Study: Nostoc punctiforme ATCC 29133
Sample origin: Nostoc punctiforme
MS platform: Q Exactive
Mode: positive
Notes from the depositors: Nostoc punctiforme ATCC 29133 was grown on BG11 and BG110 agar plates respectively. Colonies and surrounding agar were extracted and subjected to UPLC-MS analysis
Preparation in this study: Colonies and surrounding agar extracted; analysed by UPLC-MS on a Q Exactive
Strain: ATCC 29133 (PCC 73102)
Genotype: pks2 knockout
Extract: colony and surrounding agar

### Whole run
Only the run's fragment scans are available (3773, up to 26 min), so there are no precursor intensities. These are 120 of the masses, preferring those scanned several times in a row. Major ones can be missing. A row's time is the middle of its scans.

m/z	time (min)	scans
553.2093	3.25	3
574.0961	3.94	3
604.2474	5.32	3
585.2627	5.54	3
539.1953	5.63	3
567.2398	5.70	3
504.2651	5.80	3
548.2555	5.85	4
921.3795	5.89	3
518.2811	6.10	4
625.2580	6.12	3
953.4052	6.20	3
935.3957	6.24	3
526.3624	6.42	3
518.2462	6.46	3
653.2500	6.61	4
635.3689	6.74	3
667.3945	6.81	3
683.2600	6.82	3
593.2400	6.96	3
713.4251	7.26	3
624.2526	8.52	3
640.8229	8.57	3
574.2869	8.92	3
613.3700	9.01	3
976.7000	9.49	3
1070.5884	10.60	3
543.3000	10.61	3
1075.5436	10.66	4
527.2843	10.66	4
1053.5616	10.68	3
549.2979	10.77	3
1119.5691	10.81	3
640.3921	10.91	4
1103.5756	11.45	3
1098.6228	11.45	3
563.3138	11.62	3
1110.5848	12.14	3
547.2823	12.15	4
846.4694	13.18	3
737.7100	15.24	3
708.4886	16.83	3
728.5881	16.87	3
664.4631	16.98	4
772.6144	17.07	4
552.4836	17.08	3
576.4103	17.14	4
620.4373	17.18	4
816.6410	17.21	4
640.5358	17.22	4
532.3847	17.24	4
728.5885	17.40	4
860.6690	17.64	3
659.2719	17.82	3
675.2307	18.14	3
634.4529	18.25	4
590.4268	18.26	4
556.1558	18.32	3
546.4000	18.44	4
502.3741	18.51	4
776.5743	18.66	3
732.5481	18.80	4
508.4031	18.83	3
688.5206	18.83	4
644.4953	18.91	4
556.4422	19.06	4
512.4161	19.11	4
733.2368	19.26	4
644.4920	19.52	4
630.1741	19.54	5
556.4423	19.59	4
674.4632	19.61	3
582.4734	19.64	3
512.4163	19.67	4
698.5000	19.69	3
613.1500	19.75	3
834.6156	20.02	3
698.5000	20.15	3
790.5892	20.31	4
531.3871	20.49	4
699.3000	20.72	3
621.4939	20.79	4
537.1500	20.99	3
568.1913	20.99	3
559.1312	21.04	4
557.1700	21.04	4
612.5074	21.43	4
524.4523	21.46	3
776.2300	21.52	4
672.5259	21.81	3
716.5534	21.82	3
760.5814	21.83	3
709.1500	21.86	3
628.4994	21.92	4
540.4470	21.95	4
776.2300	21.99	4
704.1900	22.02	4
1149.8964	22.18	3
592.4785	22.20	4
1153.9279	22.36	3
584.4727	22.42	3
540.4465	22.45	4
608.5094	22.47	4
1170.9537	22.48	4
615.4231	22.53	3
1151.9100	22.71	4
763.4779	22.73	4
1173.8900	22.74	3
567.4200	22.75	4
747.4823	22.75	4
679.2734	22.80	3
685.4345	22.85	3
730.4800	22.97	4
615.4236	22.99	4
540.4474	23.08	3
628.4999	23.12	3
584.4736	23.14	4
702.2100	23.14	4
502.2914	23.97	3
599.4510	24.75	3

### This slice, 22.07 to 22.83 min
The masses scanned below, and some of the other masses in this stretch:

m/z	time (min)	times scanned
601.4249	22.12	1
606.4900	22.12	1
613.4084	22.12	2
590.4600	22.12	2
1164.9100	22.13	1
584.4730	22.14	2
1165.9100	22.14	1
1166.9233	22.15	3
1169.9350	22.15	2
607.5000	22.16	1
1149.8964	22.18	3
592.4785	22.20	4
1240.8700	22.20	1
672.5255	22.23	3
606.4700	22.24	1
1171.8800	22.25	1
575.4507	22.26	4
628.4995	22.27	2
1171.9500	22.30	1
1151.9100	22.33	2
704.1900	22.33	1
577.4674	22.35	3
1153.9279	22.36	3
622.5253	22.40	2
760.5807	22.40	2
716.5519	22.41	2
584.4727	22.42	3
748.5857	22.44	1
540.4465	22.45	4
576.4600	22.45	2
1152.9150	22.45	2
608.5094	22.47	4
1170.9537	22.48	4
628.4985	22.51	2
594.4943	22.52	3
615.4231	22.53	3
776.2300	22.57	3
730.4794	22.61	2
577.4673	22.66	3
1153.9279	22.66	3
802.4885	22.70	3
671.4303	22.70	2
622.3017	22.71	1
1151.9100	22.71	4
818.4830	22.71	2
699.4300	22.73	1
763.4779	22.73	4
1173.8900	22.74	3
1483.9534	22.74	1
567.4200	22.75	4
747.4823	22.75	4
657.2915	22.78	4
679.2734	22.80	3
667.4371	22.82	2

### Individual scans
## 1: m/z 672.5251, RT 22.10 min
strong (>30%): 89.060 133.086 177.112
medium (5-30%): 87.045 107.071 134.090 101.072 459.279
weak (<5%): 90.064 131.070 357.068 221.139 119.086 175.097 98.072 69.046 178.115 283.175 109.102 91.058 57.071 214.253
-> Likely formula C34H70O11 ([M+NH4]+, ion C34H74NO11+). Confidence 0.91. Class: Organooxygen compounds.
Assigned peaks:
87.045 = C4H7O2+
89.060 = C4H9O2+
107.071 = C4H11O3+
133.086 = C6H13O3+
177.112 = C8H17O4+
Structure candidates for C34H70O11 [M+NH4]+, most likely first:
CCCCCCCCCCCCCCOCCOCCOCCOCCOCCOCCOCCOCCOCCOCCO 0.28
CCCCCCCCCCCCC(C)OCCOCCOCCOCCOCCOCCOCCOCCOCCOCCO (in silico) 0.05
none of these 0.67

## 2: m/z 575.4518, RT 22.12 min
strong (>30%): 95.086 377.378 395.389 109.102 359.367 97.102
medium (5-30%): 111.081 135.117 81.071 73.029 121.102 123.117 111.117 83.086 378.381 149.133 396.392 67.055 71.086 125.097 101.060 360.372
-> Ranked ion formulas (unconfirmed): C32H63O8+ 0.56. The first would be C32H62O8 as [M+H]+. If C32H63O8+: peaks explained: 395.389 C26H51O2+, 377.378 C26H49O+, 149.133 C11H17+, 135.117 C10H15+, 125.097 C8H13O+, 123.117 C9H15+, 121.102 C9H13+, 111.117 C8H15+, 111.081 C7H11O+, 109.102 C8H13+, 101.060 C5H9O2+, 97.102 C7H13+, 95.086 C7H11+, 83.086 C6H11+, 81.071 C6H9+, 73.029 C3H5O2+, 71.086 C5H11+, 67.055 C5H7+. Neutral losses: C6H12O6 to 395.389.

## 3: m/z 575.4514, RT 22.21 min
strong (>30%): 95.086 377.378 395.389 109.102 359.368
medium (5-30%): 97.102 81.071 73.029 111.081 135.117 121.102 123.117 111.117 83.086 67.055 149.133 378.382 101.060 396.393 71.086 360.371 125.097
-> Ranked ion formulas (unconfirmed): C32H63O8+ 0.56. The first would be C32H62O8 as [M+H]+. If C32H63O8+: assigned ions: 395.389 C26H51O2+, 377.378 C26H49O+, 149.133 C11H17+, 135.117 C10H15+, 125.097 C8H13O+, 123.117 C9H15+, 121.102 C9H13+, 111.117 C8H15+, 111.081 C7H11O+, 109.102 C8H13+, 101.060 C5H9O2+, 97.102 C7H13+, 95.086 C7H11+, 83.086 C6H11+, 81.071 C6H9+, 73.029 C3H5O2+, 71.086 C5H11+, 67.055 C5H7+. Neutral losses: C6H12O6 to 395.389.

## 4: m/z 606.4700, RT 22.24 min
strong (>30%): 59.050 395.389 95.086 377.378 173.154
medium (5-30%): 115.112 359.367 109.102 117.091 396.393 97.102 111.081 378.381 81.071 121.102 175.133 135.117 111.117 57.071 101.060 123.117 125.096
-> Ranked ion formulas (unconfirmed): C36H64NO6+ 0.26. Small ions: 135.117 C10H15+, 123.117 C9H15+, 121.102 C9H13+, 111.117 C8H15+, 109.102 C8H13+, 97.102 C7H13+, 95.086 C7H11+, 81.071 C6H9+, 59.050 C3H7O+, 57.071 C4H9+.

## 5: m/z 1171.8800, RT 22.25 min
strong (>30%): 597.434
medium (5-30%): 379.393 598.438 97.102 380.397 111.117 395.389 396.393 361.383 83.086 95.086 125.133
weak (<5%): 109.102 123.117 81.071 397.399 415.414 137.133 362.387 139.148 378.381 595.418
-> Small ions: 125.133 C9H17+, 111.117 C8H15+, 97.102 C7H13+, 95.086 C7H11+, 83.086 C6H11+.

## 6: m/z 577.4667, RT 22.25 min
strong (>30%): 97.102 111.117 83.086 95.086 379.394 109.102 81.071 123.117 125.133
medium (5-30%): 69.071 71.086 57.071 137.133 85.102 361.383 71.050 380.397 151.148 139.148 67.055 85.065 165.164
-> [M+H]+ of C32H64O8; a weak lead is CC(O)CCCCCCCCCCCCCCCCCCCCCC(O)CCOC1OC(CO)C(O)C(O)C1O or something close to it. Confidence 0.69. Class: Fatty Acyls. This scan alone may not settle the call.
Assigned peaks:
57.071 = C4H9+
67.055 = C5H7+
69.071 = C5H9+
71.050 = C4H7O+
71.086 = C5H11+
81.071 = C6H9+
83.086 = C6H11+
85.065 = C5H9O+
85.102 = C6H13+
95.086 = C7H11+
97.102 = C7H13+
109.102 = C8H13+
111.117 = C8H15+
123.117 = C9H15+
125.133 = C9H17+
137.133 = C10H17+
139.148 = C10H19+
151.148 = C11H19+
165.164 = C12H21+
379.394 = C26H51O+ loss of C6H14O7

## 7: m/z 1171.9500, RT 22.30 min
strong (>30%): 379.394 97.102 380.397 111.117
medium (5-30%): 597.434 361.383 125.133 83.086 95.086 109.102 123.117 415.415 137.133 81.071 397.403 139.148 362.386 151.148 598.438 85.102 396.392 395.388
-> Small ions: 151.148 C11H19+, 139.148 C10H19+, 137.133 C10H17+, 125.133 C9H17+, 123.117 C9H15+, 111.117 C8H15+, 109.102 C8H13+, 97.102 C7H13+, 95.086 C7H11+, 85.102 C6H13+, 83.086 C6H11+, 81.071 C6H9+.

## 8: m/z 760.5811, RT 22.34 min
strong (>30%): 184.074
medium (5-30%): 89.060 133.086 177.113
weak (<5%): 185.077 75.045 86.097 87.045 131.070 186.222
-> [M+H]+ of PC 34:1, C42H82NO8P (rule-based lipid annotation).
Assigned peaks:
184.074 = C5H15NO4P+

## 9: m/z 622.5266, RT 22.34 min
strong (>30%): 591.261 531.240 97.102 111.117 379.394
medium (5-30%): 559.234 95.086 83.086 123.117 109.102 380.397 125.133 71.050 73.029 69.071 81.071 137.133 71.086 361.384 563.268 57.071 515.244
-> Likely formula C34H68O8 ([M+NH4]+, ion C34H72NO8+). Confidence 0.83.
Assigned peaks:
57.071 = C4H9+
69.071 = C5H9+
71.050 = C4H7O+
71.086 = C5H11+
73.029 = C3H5O2+
81.071 = C6H9+
83.086 = C6H11+
95.086 = C7H11+
97.102 = C7H13+
109.102 = C8H13+
111.117 = C8H15+
123.117 = C9H15+
125.133 = C9H17+
137.133 = C10H17+

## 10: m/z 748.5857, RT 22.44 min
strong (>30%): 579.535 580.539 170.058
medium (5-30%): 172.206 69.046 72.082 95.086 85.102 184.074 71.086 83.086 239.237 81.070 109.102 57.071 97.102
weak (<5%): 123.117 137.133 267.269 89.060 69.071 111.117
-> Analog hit: *OCC(COP(=O)(O)OCCN(C)C)O* with * = 2 chains, 32:0 in total | [M+H]+ | delta +28.0313 | +C2H4. Likely C41H82NO8P, observed as [M+H]+. Treat the relationship as a lead only.
Assigned peaks:
57.071 = C4H9+
69.071 = C5H9+
71.086 = C5H11+
72.082 = C4H10N+
81.070 = C6H9+
83.086 = C6H11+
85.102 = C6H13+
95.086 = C7H11+
97.102 = C7H13+
109.102 = C8H13+
111.117 = C8H15+
123.117 = C9H15+
137.133 = C10H17+
170.058 = C4H13NO4P+
239.237 = C16H31O+
267.269 = C18H35O+
579.535 = C37H71O4+ loss of C4H12NO4P

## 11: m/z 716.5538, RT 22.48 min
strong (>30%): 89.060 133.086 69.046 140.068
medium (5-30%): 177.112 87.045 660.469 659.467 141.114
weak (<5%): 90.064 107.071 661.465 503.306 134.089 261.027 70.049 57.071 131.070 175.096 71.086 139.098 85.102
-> [M+NH4]+ of C36H74O12; a weak lead is CCCCCCCCCCCCCCOCCOCCOCCOCCOCCOCCOCCOCCOCCOCCOCCO or something close to it. Confidence 0.50. Class: Organooxygen compounds.
Assigned peaks:
87.045 = C4H7O2+
89.060 = C4H9O2+
133.086 = C6H13O3+
177.112 = C8H17O4+
Structure candidates for C36H74O12 [M+NH4]+, most likely first:
CCCCCCCCCCCCCCOCCOCCOCCOCCOCCOCCOCCOCCOCCOCCOCCO 0.19
none of these 0.81

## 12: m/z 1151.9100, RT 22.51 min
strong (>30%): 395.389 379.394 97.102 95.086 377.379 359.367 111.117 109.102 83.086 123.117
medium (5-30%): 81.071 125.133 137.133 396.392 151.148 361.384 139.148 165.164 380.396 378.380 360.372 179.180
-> Small ions: 165.164 C12H21+, 151.148 C11H19+, 139.148 C10H19+, 137.133 C10H17+, 125.133 C9H17+, 123.117 C9H15+, 111.117 C8H15+, 109.102 C8H13+, 97.102 C7H13+, 95.086 C7H11+, 83.086 C6H11+, 81.071 C6H9+.

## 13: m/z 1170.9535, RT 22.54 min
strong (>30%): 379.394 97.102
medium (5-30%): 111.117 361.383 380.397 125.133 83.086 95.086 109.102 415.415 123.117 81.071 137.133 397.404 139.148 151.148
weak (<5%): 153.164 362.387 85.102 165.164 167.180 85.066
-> [2M+NH4]+ of C32H64O8; probably CC(O)CCCCCCCCCCCCCCCCCCCCCC(O)CCOC1OC(CO)C(O)C(O)C1O or a near isomer. Confidence 0.72. Class: Fatty Acyls. This ion alone may not settle the call.
Assigned peaks:
81.071 = C6H9+
83.086 = C6H11+
85.102 = C6H13+
95.086 = C7H11+
97.102 = C7H13+
109.102 = C8H13+
111.117 = C8H15+
123.117 = C9H15+
125.133 = C9H17+
137.133 = C10H17+
139.148 = C10H19+
151.148 = C11H19+
153.164 = C11H21+
361.383 = C26H49+
379.394 = C26H51O+
397.404 = C26H53O2+
415.415 = C26H55O3+

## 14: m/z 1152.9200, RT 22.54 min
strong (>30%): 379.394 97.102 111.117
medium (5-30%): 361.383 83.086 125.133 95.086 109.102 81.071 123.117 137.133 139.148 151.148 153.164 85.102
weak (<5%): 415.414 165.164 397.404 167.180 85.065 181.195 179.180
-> Small ions: 153.164 C11H21+, 151.148 C11H19+, 139.148 C10H19+, 137.133 C10H17+, 125.133 C9H17+, 123.117 C9H15+, 111.117 C8H15+, 109.102 C8H13+, 97.102 C7H13+, 95.086 C7H11+, 85.102 C6H13+, 83.086 C6H11+, 81.071 C6H9+.

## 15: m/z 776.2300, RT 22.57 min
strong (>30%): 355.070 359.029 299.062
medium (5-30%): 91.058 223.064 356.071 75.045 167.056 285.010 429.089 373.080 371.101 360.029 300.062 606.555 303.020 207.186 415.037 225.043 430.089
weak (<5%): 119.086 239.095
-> Reads as siloxane background ion. Confidence 0.95.

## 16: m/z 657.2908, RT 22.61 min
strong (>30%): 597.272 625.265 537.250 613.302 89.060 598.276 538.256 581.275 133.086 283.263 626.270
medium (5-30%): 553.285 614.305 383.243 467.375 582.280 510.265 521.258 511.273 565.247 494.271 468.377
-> Neutral losses: CH4O to 625.265, CO2 to 613.302, C2H4O2 to 597.272. Small ions: 89.060 C4H9O2+. Commonly read as 89.060 (polyethylene glycol unit), though other structures fit.

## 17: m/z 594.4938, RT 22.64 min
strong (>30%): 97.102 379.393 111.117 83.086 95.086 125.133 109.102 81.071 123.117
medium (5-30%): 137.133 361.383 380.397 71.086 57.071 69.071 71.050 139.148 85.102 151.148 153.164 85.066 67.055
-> Appears at about the same time as scan 13, and together they fit one molecule, C32H64O8, as [2M+NH4]+ there and [M+NH4]+ here. The ion is then C32H68NO8+.
Assigned peaks:
57.071 = C4H9+
67.055 = C5H7+
69.071 = C5H9+
71.050 = C4H7O+
71.086 = C5H11+
81.071 = C6H9+
83.086 = C6H11+
85.066 = C5H9O+
85.102 = C6H13+
95.086 = C7H11+
97.102 = C7H13+
109.102 = C8H13+
111.117 = C8H15+
123.117 = C9H15+
125.133 = C9H17+
137.133 = C10H17+
139.148 = C10H19+
151.148 = C11H19+
153.164 = C11H21+

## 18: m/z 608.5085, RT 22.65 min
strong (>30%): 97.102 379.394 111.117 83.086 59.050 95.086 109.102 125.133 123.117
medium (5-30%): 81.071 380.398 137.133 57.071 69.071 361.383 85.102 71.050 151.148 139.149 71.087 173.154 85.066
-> Small ions: 151.148 C11H19+, 139.149 C10H19+, 137.133 C10H17+, 125.133 C9H17+, 123.117 C9H15+, 111.117 C8H15+, 109.102 C8H13+, 97.102 C7H13+, 95.086 C7H11+, 85.102 C6H13+, 83.086 C6H11+, 81.071 C6H9+, 71.087 C5H11+, 71.050 C4H7O+, 69.071 C5H9+, 59.050 C3H7O+, 57.071 C4H9+.

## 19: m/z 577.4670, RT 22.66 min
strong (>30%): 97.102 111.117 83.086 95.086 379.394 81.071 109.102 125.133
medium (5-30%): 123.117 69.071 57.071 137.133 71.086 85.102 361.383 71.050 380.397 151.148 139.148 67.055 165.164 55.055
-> [M+H]+ of C32H64O8; probably CC(O)CCCCCCCCCCCCCCCCCCCCCC(O)CCOC1OC(CO)C(O)C(O)C1O or a near isomer. Confidence 0.88. Class: Fatty Acyls.
Assigned peaks:
55.055 = C4H7+
57.071 = C4H9+
67.055 = C5H7+
69.071 = C5H9+
71.050 = C4H7O+
71.086 = C5H11+
81.071 = C6H9+
83.086 = C6H11+
85.102 = C6H13+
95.086 = C7H11+
97.102 = C7H13+
109.102 = C8H13+
111.117 = C8H15+
123.117 = C9H15+
125.133 = C9H17+
137.133 = C10H17+
139.148 = C10H19+
151.148 = C11H19+
165.164 = C12H21+
379.394 = C26H51O+ loss of C6H14O7
Structure candidates for C32H64O8 [M+H]+, most likely first:
CC(O)CCCCCCCCCCCCCCCCCCCCCC(O)CCOC1OC(CO)C(O)C(O)C1O 0.39
none of these 0.61

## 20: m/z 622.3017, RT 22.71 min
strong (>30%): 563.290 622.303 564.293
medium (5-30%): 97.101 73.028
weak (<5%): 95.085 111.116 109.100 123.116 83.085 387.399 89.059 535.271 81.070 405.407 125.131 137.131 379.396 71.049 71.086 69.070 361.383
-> Small ions: 97.101 C7H13+, 73.028 C3H5O2+.

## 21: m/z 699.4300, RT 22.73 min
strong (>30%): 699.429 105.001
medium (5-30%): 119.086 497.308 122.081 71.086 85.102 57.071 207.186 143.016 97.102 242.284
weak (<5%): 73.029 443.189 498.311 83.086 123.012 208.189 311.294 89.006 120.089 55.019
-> Small ions: 122.081 C4H12NO3+, 119.086 C9H11+, 97.102 C7H13+, 85.102 C6H13+, 83.086 C6H11+, 73.029 C3H5O2+, 71.086 C5H11+, 57.071 C4H9+, 55.019 C3H3O+.

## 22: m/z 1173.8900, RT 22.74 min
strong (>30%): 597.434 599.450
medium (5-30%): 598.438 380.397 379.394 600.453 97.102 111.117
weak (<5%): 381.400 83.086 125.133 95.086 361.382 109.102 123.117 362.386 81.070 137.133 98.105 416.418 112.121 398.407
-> Small ions: 111.117 C8H15+, 97.102 C7H13+.

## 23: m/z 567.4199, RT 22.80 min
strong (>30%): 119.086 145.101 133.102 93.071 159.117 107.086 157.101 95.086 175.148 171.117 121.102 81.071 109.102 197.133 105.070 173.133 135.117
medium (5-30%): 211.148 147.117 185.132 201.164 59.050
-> Composition C40H55O2+; not identified further. Confidence 1.00. Class: Prenol lipids.
Assigned peaks:
59.050 = C3H7O+
81.071 = C6H9+
93.071 = C7H9+
95.086 = C7H11+
105.070 = C8H9+
107.086 = C8H11+
109.102 = C8H13+
119.086 = C9H11+
121.102 = C9H13+
133.102 = C10H13+
135.117 = C10H15+
145.101 = C11H13+
147.117 = C11H15+
157.101 = C12H13+
159.117 = C12H15+
171.117 = C13H15+
173.133 = C13H17+
175.148 = C13H19+
185.132 = C14H17+
197.133 = C15H17+
201.164 = C15H21+
211.148 = C16H19+

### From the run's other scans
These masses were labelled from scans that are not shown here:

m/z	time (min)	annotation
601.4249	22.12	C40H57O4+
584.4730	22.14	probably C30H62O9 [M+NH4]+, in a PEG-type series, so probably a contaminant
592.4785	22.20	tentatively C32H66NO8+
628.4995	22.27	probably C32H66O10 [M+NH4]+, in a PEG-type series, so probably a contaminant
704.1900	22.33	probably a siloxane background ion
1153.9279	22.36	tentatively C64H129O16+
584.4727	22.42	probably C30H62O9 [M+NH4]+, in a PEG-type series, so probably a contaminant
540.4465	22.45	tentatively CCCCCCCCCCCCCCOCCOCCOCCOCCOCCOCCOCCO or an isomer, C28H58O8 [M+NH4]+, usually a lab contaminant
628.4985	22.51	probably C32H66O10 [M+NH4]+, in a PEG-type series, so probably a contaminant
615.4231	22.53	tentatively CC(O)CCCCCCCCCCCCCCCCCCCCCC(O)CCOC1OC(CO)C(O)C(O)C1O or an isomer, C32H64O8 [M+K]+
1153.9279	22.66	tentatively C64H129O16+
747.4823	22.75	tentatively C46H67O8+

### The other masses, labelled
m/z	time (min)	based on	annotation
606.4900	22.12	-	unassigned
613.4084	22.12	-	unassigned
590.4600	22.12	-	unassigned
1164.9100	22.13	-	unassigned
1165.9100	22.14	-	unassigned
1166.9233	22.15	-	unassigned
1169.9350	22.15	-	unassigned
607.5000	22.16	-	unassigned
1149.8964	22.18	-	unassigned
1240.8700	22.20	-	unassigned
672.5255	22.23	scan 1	probably C34H70O11 [M+NH4]+, in a PEG-type series, so probably a contaminant
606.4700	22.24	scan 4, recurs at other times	unassigned (perhaps background, or a peak's tail)
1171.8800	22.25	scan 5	unassigned
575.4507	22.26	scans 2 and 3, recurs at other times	unassigned (perhaps background, or a peak's tail)
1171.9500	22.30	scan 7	unassigned
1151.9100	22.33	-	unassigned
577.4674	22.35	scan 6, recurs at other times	tentatively CC(O)CCCCCCCCCCCCCCCCCCCCCC(O)CCOC1OC(CO)C(O)C(O)C1O or an isomer, C32H64O8 [M+H]+ (perhaps background, or a peak's tail)
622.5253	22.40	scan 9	probably C34H68O8 [M+NH4]+
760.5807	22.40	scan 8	PC 34:1, C42H82NO8P [M+H]+, though it lies in a PEG-type series
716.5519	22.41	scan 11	tentatively CCCCCCCCCCCCCCOCCOCCOCCOCCOCCOCCOCCOCCOCCOCCOCCO or an isomer, C36H74O12 [M+NH4]+, usually a lab contaminant
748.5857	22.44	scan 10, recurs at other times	probably C41H82NO8P [M+H]+ (perhaps background, or a peak's tail)
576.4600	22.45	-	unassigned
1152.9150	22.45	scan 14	unassigned
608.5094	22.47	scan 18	unassigned
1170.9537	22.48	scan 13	likely CC(O)CCCCCCCCCCCCCCCCCCCCCC(O)CCOC1OC(CO)C(O)C(O)C1O or an isomer, C32H64O8 [2M+NH4]+
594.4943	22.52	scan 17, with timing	probably [M+NH4]+ of the molecule that gives 1170.9537 (C32H64O8)
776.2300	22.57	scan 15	probably a siloxane background ion
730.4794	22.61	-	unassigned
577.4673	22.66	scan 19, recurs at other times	likely CC(O)CCCCCCCCCCCCCCCCCCCCCC(O)CCOC1OC(CO)C(O)C(O)C1O or an isomer, C32H64O8 [M+H]+ (perhaps background, or a peak's tail)
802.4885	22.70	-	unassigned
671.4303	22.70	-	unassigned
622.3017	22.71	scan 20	unassigned
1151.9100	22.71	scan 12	unassigned
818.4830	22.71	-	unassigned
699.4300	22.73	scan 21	unassigned
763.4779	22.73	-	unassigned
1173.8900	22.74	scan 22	unassigned
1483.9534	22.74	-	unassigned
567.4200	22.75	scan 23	C40H55O2+
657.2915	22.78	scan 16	unassigned
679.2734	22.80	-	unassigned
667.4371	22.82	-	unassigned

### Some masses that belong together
- At 22.48 min, 2 masses probably come from one molecule, likely CC(O)CCCCCCCCCCCCCCCCCCCCCC(O)CCOC1OC(CO)C(O)C(O)C1O or an isomer (C32H64O8): 1170.9537 [2M+NH4]+ and 594.4943 [M+NH4]+.